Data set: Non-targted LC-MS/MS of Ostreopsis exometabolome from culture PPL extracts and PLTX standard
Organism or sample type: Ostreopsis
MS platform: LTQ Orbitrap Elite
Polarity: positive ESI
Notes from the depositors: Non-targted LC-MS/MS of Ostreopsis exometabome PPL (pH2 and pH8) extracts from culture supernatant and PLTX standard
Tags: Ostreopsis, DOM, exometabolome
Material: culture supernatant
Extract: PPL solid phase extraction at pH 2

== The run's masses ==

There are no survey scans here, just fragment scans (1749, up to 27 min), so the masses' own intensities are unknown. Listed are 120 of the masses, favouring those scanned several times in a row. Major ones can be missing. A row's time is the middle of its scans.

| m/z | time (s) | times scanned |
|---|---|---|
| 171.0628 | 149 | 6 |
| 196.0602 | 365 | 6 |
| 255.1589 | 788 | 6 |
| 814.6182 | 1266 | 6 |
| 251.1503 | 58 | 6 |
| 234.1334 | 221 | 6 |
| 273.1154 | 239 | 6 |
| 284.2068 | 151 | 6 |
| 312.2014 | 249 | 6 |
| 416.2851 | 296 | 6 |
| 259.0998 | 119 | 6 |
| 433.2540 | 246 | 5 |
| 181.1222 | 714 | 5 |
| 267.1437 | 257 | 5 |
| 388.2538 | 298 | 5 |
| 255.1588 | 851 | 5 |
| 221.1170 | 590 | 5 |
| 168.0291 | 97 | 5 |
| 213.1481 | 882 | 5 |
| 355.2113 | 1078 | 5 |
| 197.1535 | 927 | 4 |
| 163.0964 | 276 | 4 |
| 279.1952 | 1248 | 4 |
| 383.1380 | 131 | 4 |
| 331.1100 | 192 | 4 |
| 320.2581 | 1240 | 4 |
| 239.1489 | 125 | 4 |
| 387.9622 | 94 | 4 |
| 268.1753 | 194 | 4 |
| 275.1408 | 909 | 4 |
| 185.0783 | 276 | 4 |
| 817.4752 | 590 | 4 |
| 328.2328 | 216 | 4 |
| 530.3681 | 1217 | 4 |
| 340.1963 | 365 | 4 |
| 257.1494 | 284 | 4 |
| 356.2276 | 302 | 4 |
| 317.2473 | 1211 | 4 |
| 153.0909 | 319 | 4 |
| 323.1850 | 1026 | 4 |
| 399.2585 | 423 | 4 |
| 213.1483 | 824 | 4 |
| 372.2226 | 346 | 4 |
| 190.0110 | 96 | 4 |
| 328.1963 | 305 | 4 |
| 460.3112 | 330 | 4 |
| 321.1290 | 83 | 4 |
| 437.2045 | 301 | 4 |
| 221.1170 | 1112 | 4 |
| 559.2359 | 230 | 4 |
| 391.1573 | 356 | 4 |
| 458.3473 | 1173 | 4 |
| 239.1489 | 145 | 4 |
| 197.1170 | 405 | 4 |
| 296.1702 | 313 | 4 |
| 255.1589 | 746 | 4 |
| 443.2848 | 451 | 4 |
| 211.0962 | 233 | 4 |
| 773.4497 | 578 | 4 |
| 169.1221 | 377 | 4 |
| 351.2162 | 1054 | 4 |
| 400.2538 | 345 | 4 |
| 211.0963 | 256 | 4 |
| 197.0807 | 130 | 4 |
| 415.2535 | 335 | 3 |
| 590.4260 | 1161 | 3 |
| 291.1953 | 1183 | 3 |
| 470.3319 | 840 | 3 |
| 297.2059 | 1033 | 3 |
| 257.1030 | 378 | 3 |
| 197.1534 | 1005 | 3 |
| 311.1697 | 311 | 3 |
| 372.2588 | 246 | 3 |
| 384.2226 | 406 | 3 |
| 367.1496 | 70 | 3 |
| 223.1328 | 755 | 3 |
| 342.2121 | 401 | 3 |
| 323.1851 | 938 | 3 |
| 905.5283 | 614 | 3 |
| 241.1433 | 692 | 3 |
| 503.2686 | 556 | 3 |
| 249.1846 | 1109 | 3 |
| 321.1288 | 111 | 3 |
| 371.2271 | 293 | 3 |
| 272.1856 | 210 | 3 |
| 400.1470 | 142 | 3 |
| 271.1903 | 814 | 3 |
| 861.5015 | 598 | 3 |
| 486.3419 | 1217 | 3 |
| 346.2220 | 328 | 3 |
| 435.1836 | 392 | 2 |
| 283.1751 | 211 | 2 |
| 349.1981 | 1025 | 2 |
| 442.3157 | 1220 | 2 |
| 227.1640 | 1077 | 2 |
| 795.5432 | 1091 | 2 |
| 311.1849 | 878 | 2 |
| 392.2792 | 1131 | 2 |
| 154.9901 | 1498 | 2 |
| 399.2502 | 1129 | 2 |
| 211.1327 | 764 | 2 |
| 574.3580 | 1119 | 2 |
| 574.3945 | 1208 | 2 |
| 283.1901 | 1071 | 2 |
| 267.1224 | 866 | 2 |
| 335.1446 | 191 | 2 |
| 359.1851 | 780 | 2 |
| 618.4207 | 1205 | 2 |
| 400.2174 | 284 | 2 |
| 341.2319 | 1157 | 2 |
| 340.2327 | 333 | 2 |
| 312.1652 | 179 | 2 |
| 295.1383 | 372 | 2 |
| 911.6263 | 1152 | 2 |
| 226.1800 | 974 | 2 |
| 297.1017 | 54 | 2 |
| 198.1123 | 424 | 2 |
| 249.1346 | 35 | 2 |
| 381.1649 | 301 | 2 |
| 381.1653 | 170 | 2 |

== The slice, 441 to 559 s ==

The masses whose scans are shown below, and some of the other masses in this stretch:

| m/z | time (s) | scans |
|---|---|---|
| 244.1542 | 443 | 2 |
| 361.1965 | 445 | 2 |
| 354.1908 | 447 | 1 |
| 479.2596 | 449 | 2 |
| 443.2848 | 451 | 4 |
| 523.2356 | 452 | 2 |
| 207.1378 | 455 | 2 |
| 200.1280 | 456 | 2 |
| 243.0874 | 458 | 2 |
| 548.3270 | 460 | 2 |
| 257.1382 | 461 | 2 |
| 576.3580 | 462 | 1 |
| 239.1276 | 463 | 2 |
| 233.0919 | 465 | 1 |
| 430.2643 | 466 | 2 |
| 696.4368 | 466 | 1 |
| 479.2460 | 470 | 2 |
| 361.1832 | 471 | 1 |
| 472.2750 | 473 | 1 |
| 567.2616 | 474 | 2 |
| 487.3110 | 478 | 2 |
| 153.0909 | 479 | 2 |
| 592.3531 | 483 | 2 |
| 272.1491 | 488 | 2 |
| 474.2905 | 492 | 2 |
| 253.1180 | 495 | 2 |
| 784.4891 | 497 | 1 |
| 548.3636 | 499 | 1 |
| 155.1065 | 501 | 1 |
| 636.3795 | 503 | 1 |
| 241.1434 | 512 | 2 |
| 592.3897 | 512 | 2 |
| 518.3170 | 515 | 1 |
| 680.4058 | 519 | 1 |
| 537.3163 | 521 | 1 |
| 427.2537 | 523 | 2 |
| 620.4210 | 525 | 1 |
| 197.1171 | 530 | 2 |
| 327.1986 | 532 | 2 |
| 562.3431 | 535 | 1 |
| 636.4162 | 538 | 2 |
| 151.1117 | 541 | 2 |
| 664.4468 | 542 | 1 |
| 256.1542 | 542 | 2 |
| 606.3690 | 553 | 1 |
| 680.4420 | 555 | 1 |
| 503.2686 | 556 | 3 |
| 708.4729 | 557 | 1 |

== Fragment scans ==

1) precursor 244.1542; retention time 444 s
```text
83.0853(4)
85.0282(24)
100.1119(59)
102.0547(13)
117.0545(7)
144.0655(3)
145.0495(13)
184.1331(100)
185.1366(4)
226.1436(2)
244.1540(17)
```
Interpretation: The ion is C12H22NO4+.
Peak assignments: 83.0853: C6H11+; 85.0282: C4H5O2+; 100.1119: C6H14N+; 102.0547: C4H8NO2+; 117.0545: C5H9O3+; 145.0495: C6H9O4+; 184.1331: C10H18NO2+; 244.1540: C12H22NO4+ precursor

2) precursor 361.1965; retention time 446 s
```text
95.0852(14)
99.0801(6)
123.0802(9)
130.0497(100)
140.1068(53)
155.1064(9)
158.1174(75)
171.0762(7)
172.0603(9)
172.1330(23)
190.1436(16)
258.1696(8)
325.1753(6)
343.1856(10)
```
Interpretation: C16H29N2O7+; most likely C16H28N2O7 as [M+H]+. No structure assigned.
Peak assignments: 95.0852: C7H11+; 99.0801: C6H11O+; 123.0802: C8H11O+; 130.0497: C5H8NO3+; 140.1068: C8H14NO+; 155.1064: C9H15O2+; 158.1174: C8H16NO2+; 171.0762: C7H11N2O3+; 172.0603: C7H10NO4+; 172.1330: C9H18NO2+; 190.1436: C9H20NO3+; 258.1696: C13H24NO4+; 325.1753: C16H25N2O5+; 343.1856: C16H27N2O6+

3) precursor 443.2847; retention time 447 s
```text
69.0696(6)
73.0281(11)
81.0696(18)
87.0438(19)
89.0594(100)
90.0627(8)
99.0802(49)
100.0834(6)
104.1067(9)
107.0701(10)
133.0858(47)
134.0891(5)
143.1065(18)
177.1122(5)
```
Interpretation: C20H43O10+; most likely C20H42O10 as [M+H]+. No structure assigned. Likely class: Organooxygen compounds.
Ranked candidates for C20H42O10 [M+H]+: 0.08 CCC(CO)(COCCOCCOCCO)COCCOCCOCCOCCO (in silico); 0.07 CCC(COCCOCCO)(COCCOCCO)COCCOCCOCCO; 0.04 CCC(O)COCCOCCOCCOCCOCCOCCOCCOCCO; 0.03 OCCOCCOCCOCCOCCCCC(O)COCCOCCOCCO (in silico); 0.78 other
Peak assignments: 69.0696: C5H9+; 73.0281: C3H5O2+; 81.0696: C6H9+; 87.0438: C4H7O2+; 89.0594: C4H9O2+; 99.0802: C6H11O+; 107.0701: C4H11O3+; 133.0858: C6H13O3+; 143.1065: C8H15O2+; 177.1122: C8H17O4+

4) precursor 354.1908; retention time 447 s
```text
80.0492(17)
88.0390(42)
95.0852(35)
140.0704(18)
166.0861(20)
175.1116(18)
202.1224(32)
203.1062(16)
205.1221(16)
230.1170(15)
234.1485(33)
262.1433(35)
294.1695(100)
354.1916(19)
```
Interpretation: C18H28NO6+; most likely C18H27NO6 as [M+H]+. No structure assigned.
Ranked candidates for C18H27NO6 [M+H]+: 0.14 COC(=O)CC1C(C(C)=CC=CC(C)C(=O)OC)CNC1C(=O)OC (in silico); 0.86 other
Peak assignments: 80.0492: C5H6N+; 88.0390: C3H6NO2+; 95.0852: C7H11+; 140.0704: C7H10NO2+; 166.0861: C9H12NO2+; 175.1116: C12H15O+; 202.1224: C13H16NO+; 203.1062: C13H15O2+; 205.1221: C13H17O2+; 234.1485: C14H20NO2+; 262.1433: C15H20NO3+; 294.1695: C16H24NO4+; 354.1916: C18H28NO6+ precursor

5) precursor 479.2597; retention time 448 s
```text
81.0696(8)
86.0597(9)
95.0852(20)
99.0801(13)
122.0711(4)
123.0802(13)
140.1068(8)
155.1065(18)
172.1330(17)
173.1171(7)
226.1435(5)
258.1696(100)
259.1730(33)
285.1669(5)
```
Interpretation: Tentative composition C21H39N2O10+.
Peak assignments: 81.0696: C6H9+; 86.0597: C4H8NO+; 95.0852: C7H11+; 99.0801: C6H11O+; 123.0802: C8H11O+; 140.1068: C8H14NO+; 155.1065: C9H15O2+; 172.1330: C9H18NO2+; 173.1171: C9H17O3+; 226.1435: C12H20NO3+; 258.1696: C13H24NO4+

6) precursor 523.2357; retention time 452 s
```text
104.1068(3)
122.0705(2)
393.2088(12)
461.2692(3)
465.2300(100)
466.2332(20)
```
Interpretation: Tentative composition C21H40NaO13+.
Ranked candidates for C21H40O13 [M+Na]+: 0.46 COC(=O)COCCOCCOCCOCCOCCOCCOCCOCCOCC(=O)O; 0.54 other
Peak assignments: 393.2088: C16H34NaO9+; 465.2300: C19H38NaO11+

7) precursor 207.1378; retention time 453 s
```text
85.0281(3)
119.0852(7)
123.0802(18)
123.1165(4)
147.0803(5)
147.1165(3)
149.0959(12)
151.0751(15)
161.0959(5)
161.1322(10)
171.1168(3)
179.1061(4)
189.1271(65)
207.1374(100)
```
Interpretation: The ion is C13H19O2+.
Ranked candidates for C13H18O2 [M+H]+: 0.07 4-Oxo-b-ionone, CC(=O)C=CC1=C(C)C(=O)CCC1(C)C; 0.05 3,5,5-trimethyl-4-[(E)-3-oxobut-1-enyl]cyclohex-2-en-1-one, CC(=O)C=CC1C(C)=CC(=O)CC1(C)C; 0.05 CC1=CCC2(O1)C(C)=CC(=O)CC2(C)C; 0.83 other
Peak assignments: 85.0281: C4H5O2+; 119.0852: C9H11+; 123.0802: C8H11O+; 123.1165: C9H15+; 147.0803: C10H11O+; 147.1165: C11H15+; 149.0959: C10H13O+; 151.0751: C9H11O2+; 161.0959: C11H13O+; 161.1322: C12H17+; 171.1168: C13H15+; 179.1061: C11H15O2+; 189.1271: C13H17O+; 207.1374: C13H19O2+ precursor

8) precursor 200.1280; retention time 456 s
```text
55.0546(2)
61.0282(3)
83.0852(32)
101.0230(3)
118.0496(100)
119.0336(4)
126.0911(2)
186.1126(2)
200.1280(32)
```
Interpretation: The ion is C10H18NO3+. Likely class: Carboxylic acids and derivatives.
Peak assignments: 83.0852: C6H11+; 118.0496: C4H8NO3+; 200.1280: C10H18NO3+ precursor

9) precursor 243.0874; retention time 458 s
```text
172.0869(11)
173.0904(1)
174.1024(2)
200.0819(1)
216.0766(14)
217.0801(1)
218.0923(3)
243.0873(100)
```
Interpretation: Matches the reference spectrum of lumichrome. Formula C12H10N4O2, ion [M+H]+, structure Cc1cc2nc3nc(O)nc(O)c3nc2cc1C. (Organoheterocyclic compounds / Pteridines and derivatives).
Peak assignments: 172.0869: C10H10N3+; 200.0819: C11H10N3O+; 216.0766: C11H10N3O2+; 243.0873: C12H11N4O2+ precursor

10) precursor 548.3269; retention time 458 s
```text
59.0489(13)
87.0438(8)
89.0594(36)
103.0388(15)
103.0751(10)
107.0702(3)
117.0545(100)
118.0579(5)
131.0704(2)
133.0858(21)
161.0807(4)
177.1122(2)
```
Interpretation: [M+NH4]+ of C23H46O13, probably COC(=O)COCCOCCOCCOCCOCCOCCOCCOCCOCCOCCO. Likely class: Carboxylic acids and derivatives.
Ranked candidates for C23H46O13 [M+NH4]+: 0.71 COC(=O)COCCOCCOCCOCCOCCOCCOCCOCCOCCOCCO; 0.04 O=C(O)CCOCCOCCOCCOCCOCCOCCOCCOCCOCCOCCO; 0.25 other
Peak assignments: 59.0489: C3H7O+; 87.0438: C4H7O2+; 89.0594: C4H9O2+ from *CCOCCO; 103.0388: C4H7O3+; 103.0751: C5H11O2+; 117.0545: C5H9O3+; 133.0858: C6H13O3+ from *CCOCCOCCO; 161.0807: C7H13O4+

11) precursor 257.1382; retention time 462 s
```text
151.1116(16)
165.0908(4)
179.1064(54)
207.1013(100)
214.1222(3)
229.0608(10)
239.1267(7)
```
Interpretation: C13H21O5+; most likely C13H20O5 as [M+H]+. No structure assigned.
Peak assignments: 151.1116: C10H15O+; 179.1064: C11H15O2+; 207.1013: C12H15O3+; 239.1267: C13H19O4+

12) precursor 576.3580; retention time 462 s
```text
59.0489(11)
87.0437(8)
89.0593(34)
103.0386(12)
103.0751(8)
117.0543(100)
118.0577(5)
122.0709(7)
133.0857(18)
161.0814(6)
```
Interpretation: C25H54NO13+; most likely C25H50O13 as [M+NH4]+. No structure assigned. Likely class: Carboxylic acids and derivatives.
Ranked candidates for C25H50O13 [M+NH4]+: 0.29 CCOCCOCCOCCOCCOCCOCCOCCOCCOCCOCCOCC(=O)OC; 0.06 CCOC(=O)CCOCCOCCOCCOCCOCCOCCOCCOCCOCCOCCO; 0.65 other
Peak assignments: 59.0489: C3H7O+; 87.0437: C4H7O2+; 89.0593: C4H9O2+; 103.0386: C4H7O3+; 103.0751: C5H11O2+; 117.0543: C5H9O3+; 133.0857: C6H13O3+; 161.0814: C7H13O4+

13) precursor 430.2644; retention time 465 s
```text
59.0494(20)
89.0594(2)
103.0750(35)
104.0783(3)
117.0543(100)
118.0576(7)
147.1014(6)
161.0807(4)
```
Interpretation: Tentatively COCCOCCOCCOCCOCCOCCOCCOCC(=O)OC (C18H36O10, [M+NH4]+). Likely class: Carboxylic acids and derivatives.
Ranked candidates for C18H36O10 [M+NH4]+: 0.67 COCCOCCOCCOCCOCCOCCOCCOCC(=O)OC; 0.05 COCCOCCOCCOCCOCCOCCOCCOCCC(=O)O; 0.28 other
Peak assignments: 59.0494: C3H7O+; 103.0750: C5H11O2+; 117.0543: C5H9O3+; 147.1014: C7H15O3+; 161.0807: C7H13O4+

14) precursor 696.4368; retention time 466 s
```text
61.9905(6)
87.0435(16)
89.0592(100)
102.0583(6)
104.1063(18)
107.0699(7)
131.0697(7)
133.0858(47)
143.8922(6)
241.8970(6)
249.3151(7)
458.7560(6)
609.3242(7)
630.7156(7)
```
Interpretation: Tentatively HO-PEG15-OH, OCCOCCOCCOCCOCCOCCOCCOCCOCCOCCOCCOCCOCCOCCOCCO or a related isomer (C30H62O16, [M+NH4]+). The call may need more than this one scan.
Ranked candidates for C30H62O16 [M+NH4]+: 0.27 HO-PEG15-OH, OCCOCCOCCOCCOCCOCCOCCOCCOCCOCCOCCOCCOCCOCCOCCO; 0.73 other
Peak assignments: 87.0435: C4H7O2+; 89.0592: C4H9O2+; 107.0699: C4H11O3+; 131.0697: C6H11O3+; 133.0858: C6H13O3+

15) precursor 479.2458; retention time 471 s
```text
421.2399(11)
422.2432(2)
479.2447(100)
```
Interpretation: C20H40NaO11+; most likely C20H40O11 as [M+Na]+. No structure assigned. Likely class: Carboxylic acids and derivatives. Another ion of the same compound would help confirm this.
Peak assignments: 421.2399: C18H38NaO9+; 479.2447: C20H40NaO11+ precursor

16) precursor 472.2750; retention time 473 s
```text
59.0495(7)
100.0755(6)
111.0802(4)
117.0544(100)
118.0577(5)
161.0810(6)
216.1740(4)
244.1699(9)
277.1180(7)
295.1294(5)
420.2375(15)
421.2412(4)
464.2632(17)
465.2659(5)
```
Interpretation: Small ions: 117.0544 C5H9O3+, 100.0755 C5H10NO+, 59.0495 C3H7O+. No formula scored well. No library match.

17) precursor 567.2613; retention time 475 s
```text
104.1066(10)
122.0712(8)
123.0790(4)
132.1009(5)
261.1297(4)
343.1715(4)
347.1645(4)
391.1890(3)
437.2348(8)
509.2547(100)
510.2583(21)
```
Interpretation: Small ions: 122.0712 C6H8N3+, 104.1066 C5H14NO+. No formula scored well. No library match.

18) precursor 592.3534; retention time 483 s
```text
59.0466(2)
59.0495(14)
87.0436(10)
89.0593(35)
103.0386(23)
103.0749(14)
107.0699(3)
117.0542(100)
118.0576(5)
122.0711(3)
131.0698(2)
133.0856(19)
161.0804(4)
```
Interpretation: [M+NH4]+ of C25H50O14, probably COC(=O)COCCOCCOCCOCCOCCOCCOCCOCCOCCOCCOCCO. Likely class: Carboxylic acids and derivatives.
Ranked candidates for C25H50O14 [M+NH4]+: 0.71 COC(=O)COCCOCCOCCOCCOCCOCCOCCOCCOCCOCCOCCO; 0.29 other
Peak assignments: 59.0495: C3H7O+; 87.0436: C4H7O2+; 89.0593: C4H9O2+ from *CCOCCO; 103.0386: C4H7O3+; 103.0749: C5H11O2+; 117.0542: C5H9O3+; 133.0856: C6H13O3+ from *CCOCCOCCO

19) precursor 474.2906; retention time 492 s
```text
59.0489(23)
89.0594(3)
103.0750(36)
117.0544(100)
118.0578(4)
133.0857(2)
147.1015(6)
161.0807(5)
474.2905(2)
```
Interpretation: Tentatively COCCOCCOCCOCCOCCOCCOCCOCCOCC(=O)OC (C20H40O11, [M+NH4]+). Likely class: Carboxylic acids and derivatives.
Ranked candidates for C20H40O11 [M+NH4]+: 0.68 COCCOCCOCCOCCOCCOCCOCCOCCOCC(=O)OC; 0.05 COCCOCCOCCOCCOCCOCCOCCOCCOCCC(=O)O; 0.27 other
Peak assignments: 59.0489: C3H7O+; 103.0750: C5H11O2+; 117.0544: C5H9O3+; 147.1015: C7H15O3+; 161.0807: C7H13O4+; 474.2905: C20H44NO11+ precursor

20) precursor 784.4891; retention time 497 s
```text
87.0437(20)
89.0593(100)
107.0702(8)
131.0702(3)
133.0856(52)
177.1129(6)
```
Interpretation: [M+NH4]+ of C34H70O18, probably HO-PEG17-OH, OCCOCCOCCOCCOCCOCCOCCOCCOCCOCCOCCOCCOCCOCCOCCOCCOCCO. Likely class: Organooxygen compounds.
Ranked candidates for C34H70O18 [M+NH4]+: 0.87 HO-PEG17-OH, OCCOCCOCCOCCOCCOCCOCCOCCOCCOCCOCCOCCOCCOCCOCCOCCOCCO; 0.13 other
Peak assignments: 87.0437: C4H7O2+; 89.0593: C4H9O2+ from *CCOCCO; 107.0702: C4H11O3+ from *OCCOCCO; 133.0856: C6H13O3+ from *CCOCCOCCO

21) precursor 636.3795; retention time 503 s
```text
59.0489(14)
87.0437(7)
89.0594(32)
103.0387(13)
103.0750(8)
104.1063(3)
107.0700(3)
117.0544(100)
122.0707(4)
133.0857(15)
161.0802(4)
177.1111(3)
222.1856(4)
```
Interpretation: [M+NH4]+ of C27H54O15, probably COC(=O)COCCOCCOCCOCCOCCOCCOCCOCCOCCOCCOCCOCCO. Likely class: Carboxylic acids and derivatives.
Ranked candidates for C27H54O15 [M+NH4]+: 0.73 COC(=O)COCCOCCOCCOCCOCCOCCOCCOCCOCCOCCOCCOCCO; 0.06 O=C(O)CCOCCOCCOCCOCCOCCOCCOCCOCCOCCOCCOCCOCCO; 0.21 other
Peak assignments: 59.0489: C3H7O+; 87.0437: C4H7O2+; 89.0594: C4H9O2+ from *CCOCCO; 103.0387: C4H7O3+; 103.0750: C5H11O2+; 117.0544: C5H9O3+; 133.0857: C6H13O3+ from *CCOCCOCCO; 222.1856: C14H24NO+

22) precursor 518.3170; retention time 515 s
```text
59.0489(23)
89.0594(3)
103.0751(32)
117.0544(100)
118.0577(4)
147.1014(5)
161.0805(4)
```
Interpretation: Tentatively COCCOCCOCCOCCOCCOCCOCCOCCOCCOCC(=O)OC (C22H44O12, [M+NH4]+). Likely class: Carboxylic acids and derivatives.
Ranked candidates for C22H44O12 [M+NH4]+: 0.63 COCCOCCOCCOCCOCCOCCOCCOCCOCCOCC(=O)OC; 0.14 COCCOCCOCCOCCOCCOCCOCCOCCOCCOCCC(=O)O; 0.23 other
Peak assignments: 59.0489: C3H7O+; 103.0751: C5H11O2+; 117.0544: C5H9O3+; 147.1014: C7H15O3+

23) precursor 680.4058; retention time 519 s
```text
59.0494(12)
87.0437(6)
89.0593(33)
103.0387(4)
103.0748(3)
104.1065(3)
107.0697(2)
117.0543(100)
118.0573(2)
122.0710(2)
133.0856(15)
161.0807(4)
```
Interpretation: Tentatively COC(=O)COCCOCCOCCOCCOCCOCCOCCOCCOCCOCCOCCOCCOCCO (C29H58O16, [M+NH4]+). Likely class: Carboxylic acids and derivatives.
Ranked candidates for C29H58O16 [M+NH4]+: 0.67 COC(=O)COCCOCCOCCOCCOCCOCCOCCOCCOCCOCCOCCOCCOCCO; 0.03 O=C(O)CCOCCOCCOCCOCCOCCOCCOCCOCCOCCOCCOCCOCCOCCO; 0.30 other
Peak assignments: 59.0494: C3H7O+; 87.0437: C4H7O2+; 89.0593: C4H9O2+; 117.0543: C5H9O3+; 133.0856: C6H13O3+; 161.0807: C7H13O4+

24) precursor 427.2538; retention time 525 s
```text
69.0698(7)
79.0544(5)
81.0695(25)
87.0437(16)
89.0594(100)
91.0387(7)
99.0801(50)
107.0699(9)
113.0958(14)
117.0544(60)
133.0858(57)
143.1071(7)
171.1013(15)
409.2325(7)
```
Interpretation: Ranked ion formulas (unconfirmed): C19H39O10+, score 0.89. The first would be C19H38O10 as [M+H]+. Under C19H39O10+: assigned ions: 171.1013 C9H15O3+, 143.1071 C8H15O2+, 133.0858 C6H13O3+, 117.0544 C5H9O3+, 113.0958 C7H13O+, 107.0699 C4H11O3+, 99.0801 C6H11O+, 91.0387 C3H7O3+, 89.0594 C4H9O2+, 87.0437 C4H7O2+, 81.0695 C6H9+, 79.0544 C6H7+, 69.0698 C5H9+. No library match.

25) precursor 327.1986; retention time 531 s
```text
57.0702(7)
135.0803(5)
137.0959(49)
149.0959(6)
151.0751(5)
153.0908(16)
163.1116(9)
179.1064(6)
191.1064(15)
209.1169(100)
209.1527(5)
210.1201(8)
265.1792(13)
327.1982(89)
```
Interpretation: Ranked ion formulas (unconfirmed): C18H31O3S+, score 0.87. Under C18H31O3S+: fragments: 265.1792 C16H25O3+, 209.1527 C13H21O2+, 209.1169 C12H17O3+, 191.1064 C12H15O2+, 179.1064 C11H15O2+, 163.1116 C11H15O+, 153.0908 C9H13O2+, 151.0751 C9H11O2+, 149.0959 C10H13O+, 137.0959 C9H13O+, 135.0803 C9H11O+, 57.0702 C4H9+. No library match.

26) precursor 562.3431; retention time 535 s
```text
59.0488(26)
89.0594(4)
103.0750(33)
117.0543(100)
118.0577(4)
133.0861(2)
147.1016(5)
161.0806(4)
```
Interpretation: Tentatively COCCOCCOCCOCCOCCOCCOCCOCCOCCOCCOCC(=O)OC (C24H48O13, [M+NH4]+). Likely class: Carboxylic acids and derivatives.
Ranked candidates for C24H48O13 [M+NH4]+: 0.52 COCCOCCOCCOCCOCCOCCOCCOCCOCCOCCOCC(=O)OC; 0.17 COCCOCCOCCOCCOCCOCCOCCOCCOCCOCCOCCC(=O)O; 0.31 other
Peak assignments: 59.0488: C3H7O+; 103.0750: C5H11O2+; 117.0543: C5H9O3+; 147.1016: C7H15O3+; 161.0806: C7H13O4+

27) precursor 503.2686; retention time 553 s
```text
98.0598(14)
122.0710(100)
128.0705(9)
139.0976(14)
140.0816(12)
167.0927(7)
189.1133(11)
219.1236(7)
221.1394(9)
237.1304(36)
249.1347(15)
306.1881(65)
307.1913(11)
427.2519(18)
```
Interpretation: Small ions: 167.0927 C7H11N4O+, 140.0816 C6H10N3O+, 139.0976 C6H11N4+, 128.0705 C6H10NO2+, 122.0710 C6H8N3+, 98.0598 C5H8NO+. Ranked ion formulas (unconfirmed): C26H39N4O4S+, score 0.30. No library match.

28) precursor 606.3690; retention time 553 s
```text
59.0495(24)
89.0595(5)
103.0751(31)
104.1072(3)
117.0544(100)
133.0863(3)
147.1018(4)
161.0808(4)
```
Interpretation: C26H56NO14+; most likely C26H52O14 as [M+NH4]+. No structure assigned. Likely class: Carboxylic acids and derivatives.
Ranked candidates for C26H52O14 [M+NH4]+: 0.39 COCCOCCOCCOCCOCCOCCOCCOCCOCCOCCOCCOCC(=O)OC; 0.19 COCCOCCOCCOCCOCCOCCOCCOCCOCCOCCOCCOCCC(=O)O; 0.42 other
Peak assignments: 59.0495: C3H7O+; 89.0595: C4H9O2+; 103.0751: C5H11O2+; 117.0544: C5H9O3+; 147.1018: C7H15O3+; 161.0808: C7H13O4+

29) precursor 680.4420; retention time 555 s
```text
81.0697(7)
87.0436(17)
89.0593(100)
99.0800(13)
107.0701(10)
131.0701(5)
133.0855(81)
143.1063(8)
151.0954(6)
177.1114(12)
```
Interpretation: C30H66NO15+; most likely C30H62O15 as [M+NH4]+. No structure assigned. Likely class: Organooxygen compounds.
Ranked candidates for C30H62O15 [M+NH4]+: 0.43 CCOCCOCCOCCOCCOCCOCCOCCOCCOCCOCCOCCOCCOCCOCCO; 0.17 OCCOCCOCCOCCOCCOCCOCCCCOCCOCCOCCOCCOCCOCCOCCO; 0.40 other
Peak assignments: 81.0697: C6H9+; 87.0436: C4H7O2+; 89.0593: C4H9O2+; 99.0800: C6H11O+; 107.0701: C4H11O3+; 131.0701: C6H11O3+; 133.0855: C6H13O3+; 143.1063: C8H15O2+; 151.0954: C6H15O4+; 177.1114: C8H17O4+

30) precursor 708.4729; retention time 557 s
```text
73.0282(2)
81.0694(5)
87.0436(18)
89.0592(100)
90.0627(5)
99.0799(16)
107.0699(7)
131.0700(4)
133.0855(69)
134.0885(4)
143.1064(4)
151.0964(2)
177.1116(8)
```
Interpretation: C32H70NO15+; most likely C32H66O15 as [M+NH4]+. No structure assigned. Likely class: Organooxygen compounds.
Ranked candidates for C32H66O15 [M+NH4]+: 0.33 CCCCOCCOCCOCCOCCOCCOCCOCCOCCOCCOCCOCCOCCOCCOCCO; 0.67 other
Peak assignments: 81.0694: C6H9+; 87.0436: C4H7O2+; 89.0592: C4H9O2+; 99.0799: C6H11O+; 107.0699: C4H11O3+; 131.0700: C6H11O3+; 133.0855: C6H13O3+; 177.1116: C8H17O4+

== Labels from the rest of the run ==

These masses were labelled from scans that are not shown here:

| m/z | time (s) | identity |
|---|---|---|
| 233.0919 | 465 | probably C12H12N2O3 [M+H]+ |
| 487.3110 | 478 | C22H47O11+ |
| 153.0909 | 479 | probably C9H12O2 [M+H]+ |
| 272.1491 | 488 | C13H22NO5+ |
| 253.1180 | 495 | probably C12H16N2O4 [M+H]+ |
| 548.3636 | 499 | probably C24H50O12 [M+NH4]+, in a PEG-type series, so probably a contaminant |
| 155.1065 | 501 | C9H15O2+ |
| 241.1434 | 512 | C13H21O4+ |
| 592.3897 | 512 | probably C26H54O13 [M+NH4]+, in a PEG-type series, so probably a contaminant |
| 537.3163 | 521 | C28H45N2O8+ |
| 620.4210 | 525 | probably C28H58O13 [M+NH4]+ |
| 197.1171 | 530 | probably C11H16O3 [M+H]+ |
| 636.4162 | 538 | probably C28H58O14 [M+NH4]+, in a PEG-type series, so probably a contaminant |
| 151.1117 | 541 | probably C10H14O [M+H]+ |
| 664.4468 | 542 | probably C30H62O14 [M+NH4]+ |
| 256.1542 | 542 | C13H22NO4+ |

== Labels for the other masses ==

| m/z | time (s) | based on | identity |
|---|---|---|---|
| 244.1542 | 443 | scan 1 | C12H22NO4+ |
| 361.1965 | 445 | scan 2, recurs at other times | probably C16H28N2O7 [M+H]+ (perhaps background, or a peak's tail) |
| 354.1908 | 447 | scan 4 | probably C18H27NO6 [M+H]+ |
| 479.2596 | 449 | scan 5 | tentatively C21H39N2O10+ |
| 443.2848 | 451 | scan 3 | probably C20H42O10 [M+H]+ |
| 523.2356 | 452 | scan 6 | tentatively C21H40NaO13+, in a PEG-type series, so probably a contaminant |
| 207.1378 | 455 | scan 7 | C13H19O2+ |
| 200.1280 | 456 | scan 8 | C10H18NO3+ |
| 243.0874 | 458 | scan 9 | putatively lumichrome, C12H10N4O2 [M+H]+ |
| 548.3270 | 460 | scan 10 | likely COC(=O)COCCOCCOCCOCCOCCOCCOCCOCCOCCOCCO, C23H46O13 [M+NH4]+, usually a lab contaminant |
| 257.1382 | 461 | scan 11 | probably C13H20O5 [M+H]+ |
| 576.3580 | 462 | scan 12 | probably C25H50O13 [M+NH4]+ |
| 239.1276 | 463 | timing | probably [M+H-H2O]+ of the molecule that gives 257.1382 (C13H20O5) |
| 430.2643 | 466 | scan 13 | tentatively COCCOCCOCCOCCOCCOCCOCCOCC(=O)OC, C18H36O10 [M+NH4]+, usually a lab contaminant |
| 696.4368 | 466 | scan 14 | tentatively HO-PEG15-OH or an isomer, C30H62O16 [M+NH4]+, usually a lab contaminant |
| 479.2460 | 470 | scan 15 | probably C20H40O11 [M+Na]+ |
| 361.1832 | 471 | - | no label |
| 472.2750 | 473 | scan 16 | no label |
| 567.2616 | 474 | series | likely an ethoxylated polymer, one of a series 44.026 Da apart in neutral mass |
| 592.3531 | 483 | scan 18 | likely COC(=O)COCCOCCOCCOCCOCCOCCOCCOCCOCCOCCOCCO, C25H50O14 [M+NH4]+, usually a lab contaminant |
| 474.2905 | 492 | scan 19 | tentatively COCCOCCOCCOCCOCCOCCOCCOCCOCC(=O)OC, C20H40O11 [M+NH4]+, usually a lab contaminant |
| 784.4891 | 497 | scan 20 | likely HO-PEG17-OH, C34H70O18 [M+NH4]+, usually a lab contaminant |
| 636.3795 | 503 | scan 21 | likely COC(=O)COCCOCCOCCOCCOCCOCCOCCOCCOCCOCCOCCOCCO, C27H54O15 [M+NH4]+, usually a lab contaminant |
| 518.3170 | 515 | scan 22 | tentatively COCCOCCOCCOCCOCCOCCOCCOCCOCCOCC(=O)OC, C22H44O12 [M+NH4]+, usually a lab contaminant |
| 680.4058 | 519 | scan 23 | tentatively COC(=O)COCCOCCOCCOCCOCCOCCOCCOCCOCCOCCOCCOCCOCCO, C29H58O16 [M+NH4]+, usually a lab contaminant |
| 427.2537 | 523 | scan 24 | no label |
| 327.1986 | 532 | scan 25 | no label |
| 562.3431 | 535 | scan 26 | tentatively COCCOCCOCCOCCOCCOCCOCCOCCOCCOCCOCC(=O)OC, C24H48O13 [M+NH4]+, usually a lab contaminant |
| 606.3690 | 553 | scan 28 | probably C26H52O14 [M+NH4]+, in a PEG-type series, so probably a contaminant |
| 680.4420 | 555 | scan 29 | probably C30H62O15 [M+NH4]+, in a PEG-type series, so probably a contaminant |
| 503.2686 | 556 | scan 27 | no label |
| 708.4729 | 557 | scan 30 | probably C32H66O15 [M+NH4]+ |

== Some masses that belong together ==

- At 461 s, 2 masses probably come from one molecule, C13H20O5: 257.1382 [M+H]+ and 239.1276 [M+H-H2O]+.